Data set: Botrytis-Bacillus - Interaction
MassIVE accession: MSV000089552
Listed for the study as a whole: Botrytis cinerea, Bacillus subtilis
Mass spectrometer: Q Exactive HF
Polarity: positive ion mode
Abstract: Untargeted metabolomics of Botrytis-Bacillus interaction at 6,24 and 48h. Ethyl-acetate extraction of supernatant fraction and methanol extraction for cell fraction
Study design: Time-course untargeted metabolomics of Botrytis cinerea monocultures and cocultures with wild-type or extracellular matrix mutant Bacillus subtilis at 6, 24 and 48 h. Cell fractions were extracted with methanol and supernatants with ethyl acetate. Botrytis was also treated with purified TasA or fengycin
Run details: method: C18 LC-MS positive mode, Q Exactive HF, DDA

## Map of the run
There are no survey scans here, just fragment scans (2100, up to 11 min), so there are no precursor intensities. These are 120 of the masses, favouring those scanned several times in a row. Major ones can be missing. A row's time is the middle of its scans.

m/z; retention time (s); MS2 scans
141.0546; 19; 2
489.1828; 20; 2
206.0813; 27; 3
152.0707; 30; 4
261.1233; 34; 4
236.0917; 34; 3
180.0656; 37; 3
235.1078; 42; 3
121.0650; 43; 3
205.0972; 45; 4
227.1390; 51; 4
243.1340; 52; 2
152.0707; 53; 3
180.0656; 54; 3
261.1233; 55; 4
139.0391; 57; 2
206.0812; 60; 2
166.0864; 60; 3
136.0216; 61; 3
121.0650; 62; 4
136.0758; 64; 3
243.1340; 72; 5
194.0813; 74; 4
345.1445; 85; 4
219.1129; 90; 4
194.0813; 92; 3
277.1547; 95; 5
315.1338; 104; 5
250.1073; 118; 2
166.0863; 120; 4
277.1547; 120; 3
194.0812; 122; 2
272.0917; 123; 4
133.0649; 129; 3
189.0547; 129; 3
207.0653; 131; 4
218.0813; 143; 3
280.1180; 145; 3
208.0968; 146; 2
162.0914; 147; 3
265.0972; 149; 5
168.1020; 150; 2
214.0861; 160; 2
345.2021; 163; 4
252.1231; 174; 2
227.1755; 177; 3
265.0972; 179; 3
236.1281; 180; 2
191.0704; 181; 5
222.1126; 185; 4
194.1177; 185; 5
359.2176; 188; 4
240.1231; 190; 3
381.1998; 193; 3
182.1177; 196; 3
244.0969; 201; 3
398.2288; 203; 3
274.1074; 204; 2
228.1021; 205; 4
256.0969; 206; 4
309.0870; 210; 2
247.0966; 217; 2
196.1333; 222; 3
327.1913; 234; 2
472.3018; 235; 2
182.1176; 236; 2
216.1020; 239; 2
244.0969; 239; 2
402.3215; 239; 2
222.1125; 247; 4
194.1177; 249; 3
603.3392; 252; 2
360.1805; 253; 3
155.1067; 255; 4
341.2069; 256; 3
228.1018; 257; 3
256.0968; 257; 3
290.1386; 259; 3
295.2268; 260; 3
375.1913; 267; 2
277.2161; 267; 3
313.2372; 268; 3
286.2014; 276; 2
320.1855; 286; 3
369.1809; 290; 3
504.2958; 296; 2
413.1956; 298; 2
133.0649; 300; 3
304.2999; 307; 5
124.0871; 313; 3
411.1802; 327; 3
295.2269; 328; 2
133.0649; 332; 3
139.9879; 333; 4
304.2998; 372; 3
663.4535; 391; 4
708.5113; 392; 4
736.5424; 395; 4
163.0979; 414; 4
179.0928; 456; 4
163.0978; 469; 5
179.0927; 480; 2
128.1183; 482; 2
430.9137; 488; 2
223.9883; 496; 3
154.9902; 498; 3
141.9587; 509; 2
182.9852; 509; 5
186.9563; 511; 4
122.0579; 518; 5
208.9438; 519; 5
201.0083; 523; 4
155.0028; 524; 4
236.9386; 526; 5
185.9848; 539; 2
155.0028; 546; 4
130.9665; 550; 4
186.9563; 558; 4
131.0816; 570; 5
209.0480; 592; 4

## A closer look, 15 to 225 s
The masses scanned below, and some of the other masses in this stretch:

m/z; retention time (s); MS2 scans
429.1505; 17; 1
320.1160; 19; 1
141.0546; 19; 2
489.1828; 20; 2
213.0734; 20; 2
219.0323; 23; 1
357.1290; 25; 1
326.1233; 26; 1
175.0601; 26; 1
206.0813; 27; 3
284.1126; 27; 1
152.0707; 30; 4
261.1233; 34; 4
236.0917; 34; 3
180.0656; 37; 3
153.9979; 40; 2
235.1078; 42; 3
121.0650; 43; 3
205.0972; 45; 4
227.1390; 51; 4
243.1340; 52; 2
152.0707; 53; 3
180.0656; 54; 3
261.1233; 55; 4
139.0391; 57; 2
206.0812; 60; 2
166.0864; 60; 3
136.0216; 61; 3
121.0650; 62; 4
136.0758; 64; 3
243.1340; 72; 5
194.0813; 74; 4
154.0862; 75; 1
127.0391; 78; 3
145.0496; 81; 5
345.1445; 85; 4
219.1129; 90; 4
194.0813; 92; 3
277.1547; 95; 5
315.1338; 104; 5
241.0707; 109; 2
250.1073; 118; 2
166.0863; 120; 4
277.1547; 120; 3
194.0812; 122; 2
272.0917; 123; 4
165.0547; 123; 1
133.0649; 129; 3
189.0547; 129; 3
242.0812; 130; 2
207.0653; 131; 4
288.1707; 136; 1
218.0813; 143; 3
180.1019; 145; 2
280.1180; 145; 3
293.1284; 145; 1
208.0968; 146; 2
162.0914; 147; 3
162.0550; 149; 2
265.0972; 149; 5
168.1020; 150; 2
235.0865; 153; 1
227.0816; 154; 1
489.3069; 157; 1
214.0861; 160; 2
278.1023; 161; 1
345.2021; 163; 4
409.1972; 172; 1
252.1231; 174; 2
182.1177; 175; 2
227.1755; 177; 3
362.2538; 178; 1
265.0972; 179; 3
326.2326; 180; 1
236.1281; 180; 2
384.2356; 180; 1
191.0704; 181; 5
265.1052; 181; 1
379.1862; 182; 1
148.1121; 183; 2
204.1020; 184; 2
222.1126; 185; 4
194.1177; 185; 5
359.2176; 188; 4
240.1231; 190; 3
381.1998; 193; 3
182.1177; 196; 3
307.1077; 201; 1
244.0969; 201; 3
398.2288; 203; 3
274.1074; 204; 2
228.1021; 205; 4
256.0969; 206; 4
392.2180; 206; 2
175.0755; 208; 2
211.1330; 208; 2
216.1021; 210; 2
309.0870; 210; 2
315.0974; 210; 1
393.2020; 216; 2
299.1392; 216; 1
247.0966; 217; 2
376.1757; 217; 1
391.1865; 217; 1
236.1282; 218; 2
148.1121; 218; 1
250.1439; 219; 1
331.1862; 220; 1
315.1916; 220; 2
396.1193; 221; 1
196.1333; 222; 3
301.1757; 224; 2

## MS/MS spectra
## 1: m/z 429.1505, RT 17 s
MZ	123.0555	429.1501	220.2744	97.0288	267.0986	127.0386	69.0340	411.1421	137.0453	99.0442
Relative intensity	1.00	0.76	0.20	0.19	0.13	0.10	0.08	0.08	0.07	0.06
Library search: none. No confident formula. Precursor loses C6H10O5 to 267.0986. Fragments with one fitting formula: 123.0555 C6H7N2O+, 99.0442 C5H7O2+, 97.0288 C5H5O2+, 69.0340 C4H5O+.

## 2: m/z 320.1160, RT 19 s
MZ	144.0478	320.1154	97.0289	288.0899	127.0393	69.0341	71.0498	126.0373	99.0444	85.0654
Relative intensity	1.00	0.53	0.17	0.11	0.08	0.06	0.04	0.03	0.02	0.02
C13H22NO6S+ fits the precursor's mass; [M+H]+ of C13H21NO6S. Structure not assigned.
Peak assignments:
69.0341 = C4H5O+
97.0289 = C5H5O2+
127.0393 = C6H7O3+
144.0478 = C6H10NOS+
288.0899 = C12H18NO5S+
320.1154 = C13H22NO6S+ precursor

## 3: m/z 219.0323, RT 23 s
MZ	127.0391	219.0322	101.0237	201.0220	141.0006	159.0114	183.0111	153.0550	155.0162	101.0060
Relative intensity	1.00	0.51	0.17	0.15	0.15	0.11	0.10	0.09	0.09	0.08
Tentative composition C8H11O5S+.
Peak assignments:
101.0060 = C4H5OS+
101.0237 = C4H5O3+
127.0391 = C6H7O3+
141.0006 = C6H5O2S+
153.0550 = C8H9O3+
155.0162 = C7H7O2S+
159.0114 = C6H7O3S+
183.0111 = C8H7O3S+
201.0220 = C8H9O4S+
219.0322 = C8H11O5S+ precursor

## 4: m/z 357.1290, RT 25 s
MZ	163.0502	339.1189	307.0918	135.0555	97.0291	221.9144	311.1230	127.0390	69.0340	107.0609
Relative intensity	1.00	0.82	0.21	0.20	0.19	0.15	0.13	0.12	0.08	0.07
Tentative composition C15H21N2O8+.
Peak assignments:
69.0340 = C4H5O+
97.0291 = C5H5O2+
107.0609 = C6H7N2+
127.0390 = C6H7O3+
135.0555 = C7H7N2O+
163.0502 = C8H7N2O2+
339.1189 = C15H19N2O7+

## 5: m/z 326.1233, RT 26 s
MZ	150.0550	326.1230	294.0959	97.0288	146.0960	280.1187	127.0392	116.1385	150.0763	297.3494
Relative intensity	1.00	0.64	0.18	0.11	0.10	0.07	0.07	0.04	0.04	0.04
Ion formula C15H20NO7+; adduct and structure open.
Peak assignments:
97.0288 = C5H5O2+
127.0392 = C6H7O3+
146.0960 = C10H12N+
150.0550 = C8H8NO2+
150.0763 = C5H12NO4+
280.1187 = C14H18NO5+
326.1230 = C15H20NO7+ precursor

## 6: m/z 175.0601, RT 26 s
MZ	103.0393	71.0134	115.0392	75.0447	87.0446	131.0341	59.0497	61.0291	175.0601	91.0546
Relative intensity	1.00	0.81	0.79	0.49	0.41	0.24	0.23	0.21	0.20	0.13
Ion formula C7H11O5+; adduct and structure open.
Peak assignments:
59.0497 = C3H7O+
61.0291 = C2H5O2+
71.0134 = C3H3O2+
75.0447 = C3H7O2+
87.0446 = C4H7O2+
103.0393 = C4H7O3+
115.0392 = C5H7O3+
131.0341 = C5H7O4+
175.0601 = C7H11O5+ precursor

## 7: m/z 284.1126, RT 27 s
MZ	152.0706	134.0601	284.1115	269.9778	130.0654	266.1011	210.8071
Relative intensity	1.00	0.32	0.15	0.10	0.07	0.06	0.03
Likely formula C13H17NO6 ([M+H]+, ion C13H18NO6+).
Peak assignments:
130.0654 = C9H8N+
134.0601 = C8H8NO+
152.0706 = C8H10NO2+
284.1115 = C13H18NO6+ precursor

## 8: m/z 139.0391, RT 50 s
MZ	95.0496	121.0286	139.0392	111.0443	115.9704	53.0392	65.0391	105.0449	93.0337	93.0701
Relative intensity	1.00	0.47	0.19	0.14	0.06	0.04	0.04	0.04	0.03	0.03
Likely formula C7H6O3 ([M+H]+, ion C7H7O3+). Class: Benzene and substituted derivatives.
Ranked candidates for C7H6O3 [M+H]+:
4-Hydroxybenzoic acid, O=C(O)c1ccc(O)cc1 40%
3-hydroxybenzoic acid, O=C(O)c1cccc(O)c1 12%
Salicylic acid, O=C(O)c1ccccc1O 3%
something else 45%
Peak assignments:
53.0392 = C4H5+
95.0496 = C6H7O+
111.0443 = C6H7O2+
121.0286 = C7H5O2+
139.0392 = C7H7O3+ precursor

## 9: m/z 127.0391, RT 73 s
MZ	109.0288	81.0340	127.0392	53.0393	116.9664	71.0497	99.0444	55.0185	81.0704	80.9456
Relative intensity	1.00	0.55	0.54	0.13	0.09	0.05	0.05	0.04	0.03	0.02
Ion formula C6H7O3+; adduct and structure open.
Peak assignments:
53.0393 = C4H5+
55.0185 = C3H3O+
71.0497 = C4H7O+
81.0340 = C5H5O+
99.0444 = C5H7O2+
109.0288 = C6H5O2+
127.0392 = C6H7O3+ precursor

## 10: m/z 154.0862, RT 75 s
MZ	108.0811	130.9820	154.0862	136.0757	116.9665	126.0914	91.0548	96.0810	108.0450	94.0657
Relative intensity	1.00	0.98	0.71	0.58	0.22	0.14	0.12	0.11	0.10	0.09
Ion formula C8H12NO2+; adduct and structure open.
Peak assignments:
91.0548 = C7H7+
94.0657 = C6H8N+
96.0810 = C6H10N+
108.0450 = C6H6NO+
108.0811 = C7H10N+
126.0914 = C7H12NO+
136.0757 = C8H10NO+
154.0862 = C8H12NO2+ precursor

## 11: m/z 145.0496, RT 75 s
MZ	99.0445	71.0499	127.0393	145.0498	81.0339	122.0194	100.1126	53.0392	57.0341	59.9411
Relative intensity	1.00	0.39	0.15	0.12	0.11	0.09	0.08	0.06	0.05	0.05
Ion formula C6H9O4+; adduct and structure open. Possibly formed in the source.
Peak assignments:
53.0392 = C4H5+
57.0341 = C3H5O+
71.0499 = C4H7O+
81.0339 = C5H5O+
99.0445 = C5H7O2+
127.0393 = C6H7O3+
145.0498 = C6H9O4+ precursor

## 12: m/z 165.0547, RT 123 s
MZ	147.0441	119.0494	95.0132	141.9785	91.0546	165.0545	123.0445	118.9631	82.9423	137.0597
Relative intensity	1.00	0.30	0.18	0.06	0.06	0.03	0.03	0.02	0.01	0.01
Ion formula C9H9O3+; adduct and structure open. Class: Cinnamic acids and derivatives.
Peak assignments:
91.0546 = C7H7+
95.0132 = C5H3O2+
119.0494 = C8H7O+
147.0441 = C9H7O2+
165.0545 = C9H9O3+ precursor

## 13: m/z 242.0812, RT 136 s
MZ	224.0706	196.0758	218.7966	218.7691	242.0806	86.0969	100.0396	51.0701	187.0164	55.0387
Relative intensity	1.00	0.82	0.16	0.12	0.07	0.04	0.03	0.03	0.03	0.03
Likely formula C14H11NO3 ([M+H]+, ion C14H12NO3+).
Ranked candidates for C14H11NO3 [M+H]+:
2-(2-formylanilino)benzoic acid, O=Cc1ccccc1Nc1ccccc1C(=O)O 48%
2-(10H-phenoxazin-1-yl)acetic acid, O=C(O)Cc1cccc2c1Nc1ccccc1O2 3%
something else 49%
Peak assignments:
196.0758 = C13H10NO+
224.0706 = C14H10NO2+
242.0806 = C14H12NO3+ precursor

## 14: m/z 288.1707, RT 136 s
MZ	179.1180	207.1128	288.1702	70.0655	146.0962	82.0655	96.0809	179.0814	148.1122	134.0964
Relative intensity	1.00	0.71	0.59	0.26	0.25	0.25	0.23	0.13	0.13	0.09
Ion formula C16H22N3O2+; adduct and structure open.
Peak assignments:
70.0655 = C4H8N+
82.0655 = C5H8N+
96.0809 = C6H10N+
134.0964 = C9H12N+
146.0962 = C10H12N+
148.1122 = C10H14N+
179.0814 = C9H11N2O2+
179.1180 = C10H15N2O+
207.1128 = C11H15N2O2+
288.1702 = C16H22N3O2+ precursor

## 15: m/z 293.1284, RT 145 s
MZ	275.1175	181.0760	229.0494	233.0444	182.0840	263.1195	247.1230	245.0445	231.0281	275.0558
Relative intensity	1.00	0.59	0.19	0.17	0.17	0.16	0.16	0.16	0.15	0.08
Ion formula C18H17N2O2+; adduct and structure open.
Peak assignments:
181.0760 = C12H9N2+
182.0840 = C12H10N2+•
247.1230 = C17H15N2+
275.1175 = C18H15N2O+

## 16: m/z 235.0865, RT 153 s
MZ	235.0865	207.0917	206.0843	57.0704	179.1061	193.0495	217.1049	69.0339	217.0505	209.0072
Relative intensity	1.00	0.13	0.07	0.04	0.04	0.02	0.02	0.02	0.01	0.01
Ion formula C15H11N2O+; adduct and structure open.
Peak assignments:
69.0339 = C4H5O+
206.0843 = C14H10N2+•
207.0917 = C14H11N2+
235.0865 = C15H11N2O+ precursor

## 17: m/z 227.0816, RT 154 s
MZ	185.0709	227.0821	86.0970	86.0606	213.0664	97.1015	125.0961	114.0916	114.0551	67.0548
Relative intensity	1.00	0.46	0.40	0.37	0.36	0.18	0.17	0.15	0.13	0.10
Likely formula C13H10N2O2 ([M+H]+, ion C13H11N2O2+).
Ranked candidates for C13H10N2O2 [M+H]+:
methyl 9H-pyrido[3,4-b]indole-3-carboxylate, COC(=O)c1cc2c(cn1)[nH]c1ccccc12 49%
COC(=O)c1nccc2c1[nH]c1ccccc12 23%
something else 28%
Peak assignments:
67.0548 = C5H7+
185.0709 = C11H9N2O+
213.0664 = C12H9N2O2+
227.0821 = C13H11N2O2+ precursor

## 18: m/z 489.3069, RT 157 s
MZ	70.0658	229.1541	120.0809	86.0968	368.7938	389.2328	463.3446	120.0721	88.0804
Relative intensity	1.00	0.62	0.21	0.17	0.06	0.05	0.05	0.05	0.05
Likely formula C26H40N4O5 ([M+H]+, ion C26H41N4O5+). Class: Polypeptides.
Peak assignments:
70.0658 = C4H8N+
86.0968 = C5H12N+
120.0809 = C8H10N+
389.2328 = C23H33O5+

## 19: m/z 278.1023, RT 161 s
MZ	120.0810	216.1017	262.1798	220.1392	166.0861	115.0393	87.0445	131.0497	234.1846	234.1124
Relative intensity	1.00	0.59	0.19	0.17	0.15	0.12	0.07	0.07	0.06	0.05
Likely formula C14H15NO5 ([M+H]+, ion C14H16NO5+). Class: Carboxylic acids and derivatives.
Peak assignments:
87.0445 = C4H7O2+
115.0393 = C5H7O3+
120.0810 = C8H10N+
131.0497 = C9H7O+
166.0861 = C9H12NO2+
216.1017 = C13H14NO2+
234.1124 = C13H16NO3+

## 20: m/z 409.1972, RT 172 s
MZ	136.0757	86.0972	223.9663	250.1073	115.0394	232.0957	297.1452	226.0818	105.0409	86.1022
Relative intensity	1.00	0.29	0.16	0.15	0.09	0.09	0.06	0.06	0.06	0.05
Likely formula C20H28N2O7 ([M+H]+, ion C20H29N2O7+). Class: Carboxylic acids and derivatives.
Peak assignments:
86.0972 = C5H12N+
115.0394 = C5H7O3+
136.0757 = C8H10NO+
250.1073 = C13H16NO4+
297.1452 = C14H21N2O5+

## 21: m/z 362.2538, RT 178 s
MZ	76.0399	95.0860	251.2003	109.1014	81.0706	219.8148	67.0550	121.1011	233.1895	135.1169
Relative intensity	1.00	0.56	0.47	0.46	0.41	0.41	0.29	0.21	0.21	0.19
Likely formula C18H35NO6 ([M+H]+, ion C18H36NO6+). Class: Carboxylic acids and derivatives.
Ranked candidates for C18H35NO6 [M+H]+:
O=C(O)CNC(=O)CCCCCCCC(O)C(O)CCCCCCO (in silico) 16%
something else 84%
Peak assignments:
67.0550 = C5H7+
76.0399 = C2H6NO2+
81.0706 = C6H9+
95.0860 = C7H11+
109.1014 = C8H13+
121.1011 = C9H13+
135.1169 = C10H15+
251.2003 = C16H27O2+

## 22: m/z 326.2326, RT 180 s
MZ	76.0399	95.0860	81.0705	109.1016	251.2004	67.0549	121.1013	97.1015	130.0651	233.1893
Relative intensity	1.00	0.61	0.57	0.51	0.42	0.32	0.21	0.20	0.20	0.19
Comes out with scan 21, and together they fit one molecule, C18H35NO6, as [M+H]+ there and [M+H-2H2O]+ here. Going by this scan only: A weak lead: FA 16:2;O amide of glycine, C18H31NO4, [M+H]+.
Peak assignments:
67.0549 = C5H7+
76.0399 = C2H6NO2+
81.0705 = C6H9+
95.0860 = C7H11+
97.1015 = C7H13+
109.1016 = C8H13+
121.1013 = C9H13+
130.0651 = C9H8N+
251.2004 = C16H27O2+

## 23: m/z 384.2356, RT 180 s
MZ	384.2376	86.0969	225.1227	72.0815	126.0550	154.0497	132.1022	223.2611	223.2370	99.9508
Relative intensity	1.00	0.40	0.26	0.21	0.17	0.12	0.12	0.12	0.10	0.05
Appears at about the same time as scan 21, and the two masses fit one molecule, C18H35NO6, as [M+H]+ there and [M+Na]+ here. That would make the ion C18H35NNaO6+.
Peak assignments:
72.0815 = C4H10N+
86.0969 = C5H12N+
126.0550 = C6H8NO2+
132.1022 = C6H14NO2+
154.0497 = C7H8NO3+
384.2376 = C18H35NNaO6+ precursor

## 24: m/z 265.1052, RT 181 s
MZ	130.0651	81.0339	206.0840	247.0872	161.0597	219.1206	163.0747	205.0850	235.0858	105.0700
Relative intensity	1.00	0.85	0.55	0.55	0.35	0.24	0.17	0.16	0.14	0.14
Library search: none. No confident formula. Precursor loses C2H4O2 to 205.0850. Fragments with one fitting formula: 130.0651 C9H8N+, 105.0700 C8H9+, 81.0339 C5H5O+.

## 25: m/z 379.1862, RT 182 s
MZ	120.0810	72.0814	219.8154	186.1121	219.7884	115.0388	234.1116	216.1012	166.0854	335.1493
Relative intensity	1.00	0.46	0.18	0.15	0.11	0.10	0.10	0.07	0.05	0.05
Likely formula C19H26N2O6 ([M+H]+, ion C19H27N2O6+). Class: Carboxylic acids and derivatives.
Ranked candidates for C19H26N2O6 [M+H]+:
CC(C)C(NC(=O)C(Cc1ccccc1)NC(=O)CCCC(=O)O)C(=O)O (in silico) 12%
something else 88%
Peak assignments:
72.0814 = C4H10N+
115.0388 = C5H7O3+
120.0810 = C8H10N+
186.1121 = C9H16NO3+
335.1493 = C18H23O6+

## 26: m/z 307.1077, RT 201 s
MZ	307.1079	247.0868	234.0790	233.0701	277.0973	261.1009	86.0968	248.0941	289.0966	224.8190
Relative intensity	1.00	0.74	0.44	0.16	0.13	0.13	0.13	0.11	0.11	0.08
Likely formula C18H14N2O3 ([M+H]+, ion C18H15N2O3+).
Peak assignments:
234.0790 = C15H10N2O+•
247.0868 = C16H11N2O+
248.0941 = C16H12N2O+•
277.0973 = C17H13N2O2+
307.1079 = C18H15N2O3+ precursor

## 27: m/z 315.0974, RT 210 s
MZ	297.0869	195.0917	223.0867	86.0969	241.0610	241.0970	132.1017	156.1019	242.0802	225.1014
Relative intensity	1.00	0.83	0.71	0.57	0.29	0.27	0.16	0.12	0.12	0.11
Likely formula C16H14N2O5 ([M+H]+, ion C16H15N2O5+).
Peak assignments:
195.0917 = C13H11N2+
223.0867 = C14H11N2O+
241.0610 = C13H9N2O3+
241.0970 = C14H13N2O2+
297.0869 = C16H13N2O4+

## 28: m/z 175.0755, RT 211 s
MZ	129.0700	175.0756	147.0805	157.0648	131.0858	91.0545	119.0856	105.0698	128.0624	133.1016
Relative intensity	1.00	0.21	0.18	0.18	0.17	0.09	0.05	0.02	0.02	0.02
Level 3: related to the [M+H]+ ion of 6-Methylcoumarin, Cc1ccc2oc(=O)ccc2c1, with +CH2 (+14.0157 Da). So [M+H]+ of C11H10O2. Suggests one more CH2 (methylated form or homolog). The scaffold is a hypothesis.
Peak assignments:
91.0545 = C7H7+
105.0698 = C8H9+
119.0856 = C9H11+
129.0700 = C10H9+
131.0858 = C10H11+
147.0805 = C10H11O+
157.0648 = C11H9O+
175.0756 = C11H11O2+ precursor

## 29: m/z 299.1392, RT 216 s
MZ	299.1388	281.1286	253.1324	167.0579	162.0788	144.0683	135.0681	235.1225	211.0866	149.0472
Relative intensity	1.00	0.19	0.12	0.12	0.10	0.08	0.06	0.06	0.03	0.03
Ion formula C17H19N2O3+; adduct and structure open.
Peak assignments:
135.0681 = C8H9NO+•
144.0683 = C9H8N2+•
149.0472 = C8H7NO2+•
162.0788 = C9H10N2O+•
167.0579 = C8H9NO3+•
211.0866 = C13H11N2O+
281.1286 = C17H17N2O2+
299.1388 = C17H19N2O3+ precursor

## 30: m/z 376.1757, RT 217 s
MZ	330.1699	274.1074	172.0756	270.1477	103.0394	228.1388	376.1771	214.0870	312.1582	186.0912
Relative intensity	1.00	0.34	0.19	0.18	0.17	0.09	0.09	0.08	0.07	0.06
Likely formula C20H25NO6 ([M+H]+, ion C20H26NO6+).
Peak assignments:
103.0394 = C4H7O3+
172.0756 = C11H10NO+
186.0912 = C12H12NO+
214.0870 = C13H12NO2+
228.1388 = C15H18NO+
270.1477 = C14H22O5+•
274.1074 = C15H16NO4+
330.1699 = C19H24NO4+
376.1771 = C20H26NO6+ precursor

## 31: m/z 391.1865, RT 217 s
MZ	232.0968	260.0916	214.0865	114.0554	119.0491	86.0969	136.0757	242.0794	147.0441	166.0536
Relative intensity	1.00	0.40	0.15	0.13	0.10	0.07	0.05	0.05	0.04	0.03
Likely formula C20H26N2O6 ([M+H]+, ion C20H27N2O6+). Class: Carboxylic acids and derivatives.
Peak assignments:
86.0969 = C5H12N+
114.0554 = C5H8NO2+
119.0491 = C8H7O+
136.0757 = C8H10NO+
147.0441 = C9H7O2+
214.0865 = C13H12NO2+
232.0968 = C13H14NO3+
260.0916 = C14H14NO4+

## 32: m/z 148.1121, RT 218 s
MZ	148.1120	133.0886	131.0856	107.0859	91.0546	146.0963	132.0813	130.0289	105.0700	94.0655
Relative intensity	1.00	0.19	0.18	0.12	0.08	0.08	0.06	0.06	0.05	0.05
Ion formula C10H14N+; adduct and structure open.
Peak assignments:
91.0546 = C7H7+
94.0655 = C6H8N+
105.0700 = C8H9+
107.0859 = C8H11+
131.0856 = C10H11+
132.0813 = C9H10N+
148.1120 = C10H14N+ precursor

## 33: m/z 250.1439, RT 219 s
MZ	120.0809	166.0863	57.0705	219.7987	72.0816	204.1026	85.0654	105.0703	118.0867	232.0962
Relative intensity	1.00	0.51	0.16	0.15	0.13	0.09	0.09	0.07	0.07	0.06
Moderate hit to 2-pentanamido-3-phenylpropanoic acid, CCCCC(=O)NC(Cc1ccccc1)C(=O)O; C14H19NO3 as [M+H]+. The formula is firmer than the structure.
Peak assignments:
85.0654 = C5H9O+
105.0703 = C8H9+
118.0867 = C5H12NO2+
120.0809 = C8H10N+
166.0863 = C9H12NO2+
204.1026 = C12H14NO2+

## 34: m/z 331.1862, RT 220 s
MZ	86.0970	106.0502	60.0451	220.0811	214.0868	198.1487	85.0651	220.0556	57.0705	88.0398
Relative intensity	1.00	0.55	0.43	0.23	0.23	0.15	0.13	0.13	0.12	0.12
Likely formula C15H26N2O6 ([M+H]+, ion C15H27N2O6+). Class: Carboxylic acids and derivatives.
Peak assignments:
57.0705 = C4H9+
60.0451 = C2H6NO+
85.0651 = C5H9O+
86.0970 = C5H12N+
88.0398 = C3H6NO2+
106.0502 = C3H8NO3+
198.1487 = C11H20NO2+
214.0868 = C13H12NO2+
220.0811 = C8H14NO6+

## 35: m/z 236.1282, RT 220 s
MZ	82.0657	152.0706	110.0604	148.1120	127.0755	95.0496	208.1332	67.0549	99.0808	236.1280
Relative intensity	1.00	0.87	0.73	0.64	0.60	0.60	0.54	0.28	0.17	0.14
Likely formula C13H17NO3 ([M+H]+, ion C13H18NO3+).
Peak assignments:
67.0549 = C5H7+
82.0657 = C5H8N+
95.0496 = C6H7O+
99.0808 = C6H11O+
110.0604 = C6H8NO+
127.0755 = C7H11O2+
148.1120 = C10H14N+
152.0706 = C8H10NO2+
208.1332 = C12H18NO2+
236.1280 = C13H18NO3+ precursor

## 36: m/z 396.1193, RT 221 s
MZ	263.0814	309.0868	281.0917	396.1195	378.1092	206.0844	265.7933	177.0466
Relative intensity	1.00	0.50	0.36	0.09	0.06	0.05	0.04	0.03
Likely formula C20H17N3O6 ([M+H]+, ion C20H18N3O6+).
Ranked candidates for C20H17N3O6 [M+H]+:
O=C(NC(CO)C(=O)O)c1cc2c([nH]c3ccccc32)c(-c2ccc(CO)o2)n1 (in silico) 20%
something else 80%
Peak assignments:
263.0814 = C16H11N2O2+
309.0868 = C17H13N2O4+
378.1092 = C20H16N3O5+
396.1195 = C20H18N3O6+ precursor

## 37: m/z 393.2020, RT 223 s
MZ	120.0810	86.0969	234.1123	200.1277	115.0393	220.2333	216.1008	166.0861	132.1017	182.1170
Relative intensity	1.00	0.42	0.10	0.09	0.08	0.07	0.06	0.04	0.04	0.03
Likely formula C20H28N2O6 ([M+H]+, ion C20H29N2O6+).
Ranked candidates for C20H28N2O6 [M+H]+:
CC(C)CC(NC(=O)C(Cc1ccccc1)NC(=O)CCCC(=O)O)C(=O)O (in silico) 16%
something else 84%
Peak assignments:
86.0969 = C5H12N+
115.0393 = C5H7O3+
120.0810 = C8H10N+
166.0861 = C9H12NO2+
200.1277 = C10H18NO3+
234.1123 = C13H16NO3+

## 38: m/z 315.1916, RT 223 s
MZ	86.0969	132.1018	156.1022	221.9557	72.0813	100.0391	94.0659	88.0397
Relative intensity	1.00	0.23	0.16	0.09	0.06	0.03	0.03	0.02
Likely formula C15H26N2O5 ([M+H]+, ion C15H27N2O5+). Class: Carboxylic acids and derivatives.
Peak assignments:
72.0813 = C4H10N+
86.0969 = C5H12N+
132.1018 = C6H14NO2+
156.1022 = C8H14NO2+

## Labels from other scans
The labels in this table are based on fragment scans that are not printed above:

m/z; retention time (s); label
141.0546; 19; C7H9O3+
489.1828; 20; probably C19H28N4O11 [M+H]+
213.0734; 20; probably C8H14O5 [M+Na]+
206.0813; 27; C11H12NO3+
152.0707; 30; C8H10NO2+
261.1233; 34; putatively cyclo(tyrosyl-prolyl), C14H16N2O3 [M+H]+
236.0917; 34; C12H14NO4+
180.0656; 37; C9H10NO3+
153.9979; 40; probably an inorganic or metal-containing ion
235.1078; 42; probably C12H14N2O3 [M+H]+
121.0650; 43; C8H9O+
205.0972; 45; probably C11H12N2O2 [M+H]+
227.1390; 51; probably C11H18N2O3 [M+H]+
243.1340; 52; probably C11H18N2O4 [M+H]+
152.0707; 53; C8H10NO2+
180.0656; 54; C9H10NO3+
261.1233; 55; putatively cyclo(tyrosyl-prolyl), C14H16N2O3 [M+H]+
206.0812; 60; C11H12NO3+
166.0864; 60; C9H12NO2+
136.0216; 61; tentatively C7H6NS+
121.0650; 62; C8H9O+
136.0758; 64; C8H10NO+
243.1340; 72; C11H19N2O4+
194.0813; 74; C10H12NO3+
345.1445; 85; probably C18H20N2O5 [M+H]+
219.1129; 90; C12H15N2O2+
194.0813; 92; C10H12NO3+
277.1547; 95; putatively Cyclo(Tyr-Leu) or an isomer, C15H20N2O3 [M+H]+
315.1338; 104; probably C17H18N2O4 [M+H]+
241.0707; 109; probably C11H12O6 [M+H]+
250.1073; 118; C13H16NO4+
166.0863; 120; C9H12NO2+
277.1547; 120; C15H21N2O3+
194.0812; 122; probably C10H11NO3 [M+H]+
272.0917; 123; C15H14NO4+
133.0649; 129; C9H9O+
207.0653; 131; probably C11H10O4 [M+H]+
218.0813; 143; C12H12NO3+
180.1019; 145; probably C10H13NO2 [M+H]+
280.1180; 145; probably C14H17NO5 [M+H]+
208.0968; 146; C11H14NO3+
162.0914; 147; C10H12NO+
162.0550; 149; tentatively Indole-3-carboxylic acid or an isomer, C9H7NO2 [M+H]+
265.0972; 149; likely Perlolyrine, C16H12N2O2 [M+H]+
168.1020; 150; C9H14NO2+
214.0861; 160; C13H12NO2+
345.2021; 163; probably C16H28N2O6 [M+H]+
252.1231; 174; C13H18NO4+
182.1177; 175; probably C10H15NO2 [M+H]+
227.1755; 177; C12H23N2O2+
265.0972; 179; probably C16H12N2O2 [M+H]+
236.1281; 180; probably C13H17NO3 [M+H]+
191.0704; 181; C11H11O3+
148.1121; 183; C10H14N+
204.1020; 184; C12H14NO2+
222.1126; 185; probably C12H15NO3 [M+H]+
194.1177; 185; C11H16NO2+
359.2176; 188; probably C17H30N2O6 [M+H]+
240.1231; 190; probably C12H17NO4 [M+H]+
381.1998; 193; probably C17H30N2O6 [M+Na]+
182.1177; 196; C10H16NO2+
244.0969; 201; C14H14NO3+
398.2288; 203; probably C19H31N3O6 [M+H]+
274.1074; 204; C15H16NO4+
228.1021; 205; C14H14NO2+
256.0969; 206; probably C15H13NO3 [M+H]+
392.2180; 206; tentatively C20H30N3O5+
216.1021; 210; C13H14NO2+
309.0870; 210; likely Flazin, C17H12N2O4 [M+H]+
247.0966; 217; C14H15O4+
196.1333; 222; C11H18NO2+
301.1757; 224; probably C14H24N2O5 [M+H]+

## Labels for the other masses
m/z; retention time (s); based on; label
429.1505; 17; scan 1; unknown
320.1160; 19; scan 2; probably C13H21NO6S [M+H]+
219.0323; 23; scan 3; tentatively C8H11O5S+
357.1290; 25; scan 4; tentatively C15H21N2O8+
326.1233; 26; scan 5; C15H20NO7+
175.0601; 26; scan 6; C7H11O5+
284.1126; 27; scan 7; probably C13H17NO6 [M+H]+
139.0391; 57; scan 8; probably C7H6O3 [M+H]+
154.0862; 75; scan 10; C8H12NO2+
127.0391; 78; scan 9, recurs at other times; C6H7O3+ (perhaps background, or a peak's tail)
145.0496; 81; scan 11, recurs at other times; C6H9O4+ (perhaps background, or a peak's tail)
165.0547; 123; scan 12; C9H9O3+
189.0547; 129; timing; probably [M+H-H2O]+ of the molecule that gives 207.0653 (C11H10O4)
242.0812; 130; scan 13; probably C14H11NO3 [M+H]+
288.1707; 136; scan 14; C16H22N3O2+
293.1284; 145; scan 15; C18H17N2O2+
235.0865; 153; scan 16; C15H11N2O+
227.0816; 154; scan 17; probably C13H10N2O2 [M+H]+
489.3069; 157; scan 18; probably C26H40N4O5 [M+H]+
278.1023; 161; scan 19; probably C14H15NO5 [M+H]+
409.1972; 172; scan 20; probably C20H28N2O7 [M+H]+
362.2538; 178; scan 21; probably C18H35NO6 [M+H]+
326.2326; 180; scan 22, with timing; tentatively FA 16:2;O amide of glycine, C18H31NO4 [M+H]+, though it may just be [M+H-2H2O]+ of the molecule that gives 362.2538 (C18H35NO6)
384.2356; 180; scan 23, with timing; probably [M+Na]+ of the molecule that gives 362.2538 (C18H35NO6)
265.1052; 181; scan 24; unknown
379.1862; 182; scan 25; probably C19H26N2O6 [M+H]+
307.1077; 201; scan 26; probably C18H14N2O3 [M+H]+
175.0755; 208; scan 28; probably C11H10O2 [M+H]+
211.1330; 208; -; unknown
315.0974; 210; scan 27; probably C16H14N2O5 [M+H]+
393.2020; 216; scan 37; probably C20H28N2O6 [M+H]+
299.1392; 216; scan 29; C17H19N2O3+
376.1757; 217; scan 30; probably C20H25NO6 [M+H]+
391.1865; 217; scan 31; probably C20H26N2O6 [M+H]+
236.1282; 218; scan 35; probably C13H17NO3 [M+H]+
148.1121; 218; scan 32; C10H14N+
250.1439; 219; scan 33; tentatively 2-pentanamido-3-phenylpropanoic acid or an isomer, C14H19NO3 [M+H]+
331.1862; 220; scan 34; probably C15H26N2O6 [M+H]+
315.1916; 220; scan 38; probably C15H26N2O5 [M+H]+
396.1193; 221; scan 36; probably C20H17N3O6 [M+H]+

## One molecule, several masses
- At 131 s, 2 masses probably come from one molecule, C11H10O4: 207.0653 [M+H]+ and 189.0547 [M+H-H2O]+.
- At 178 s, 2 masses probably come from one molecule, C18H35NO6: 362.2538 [M+H]+ and 384.2356 [M+Na]+.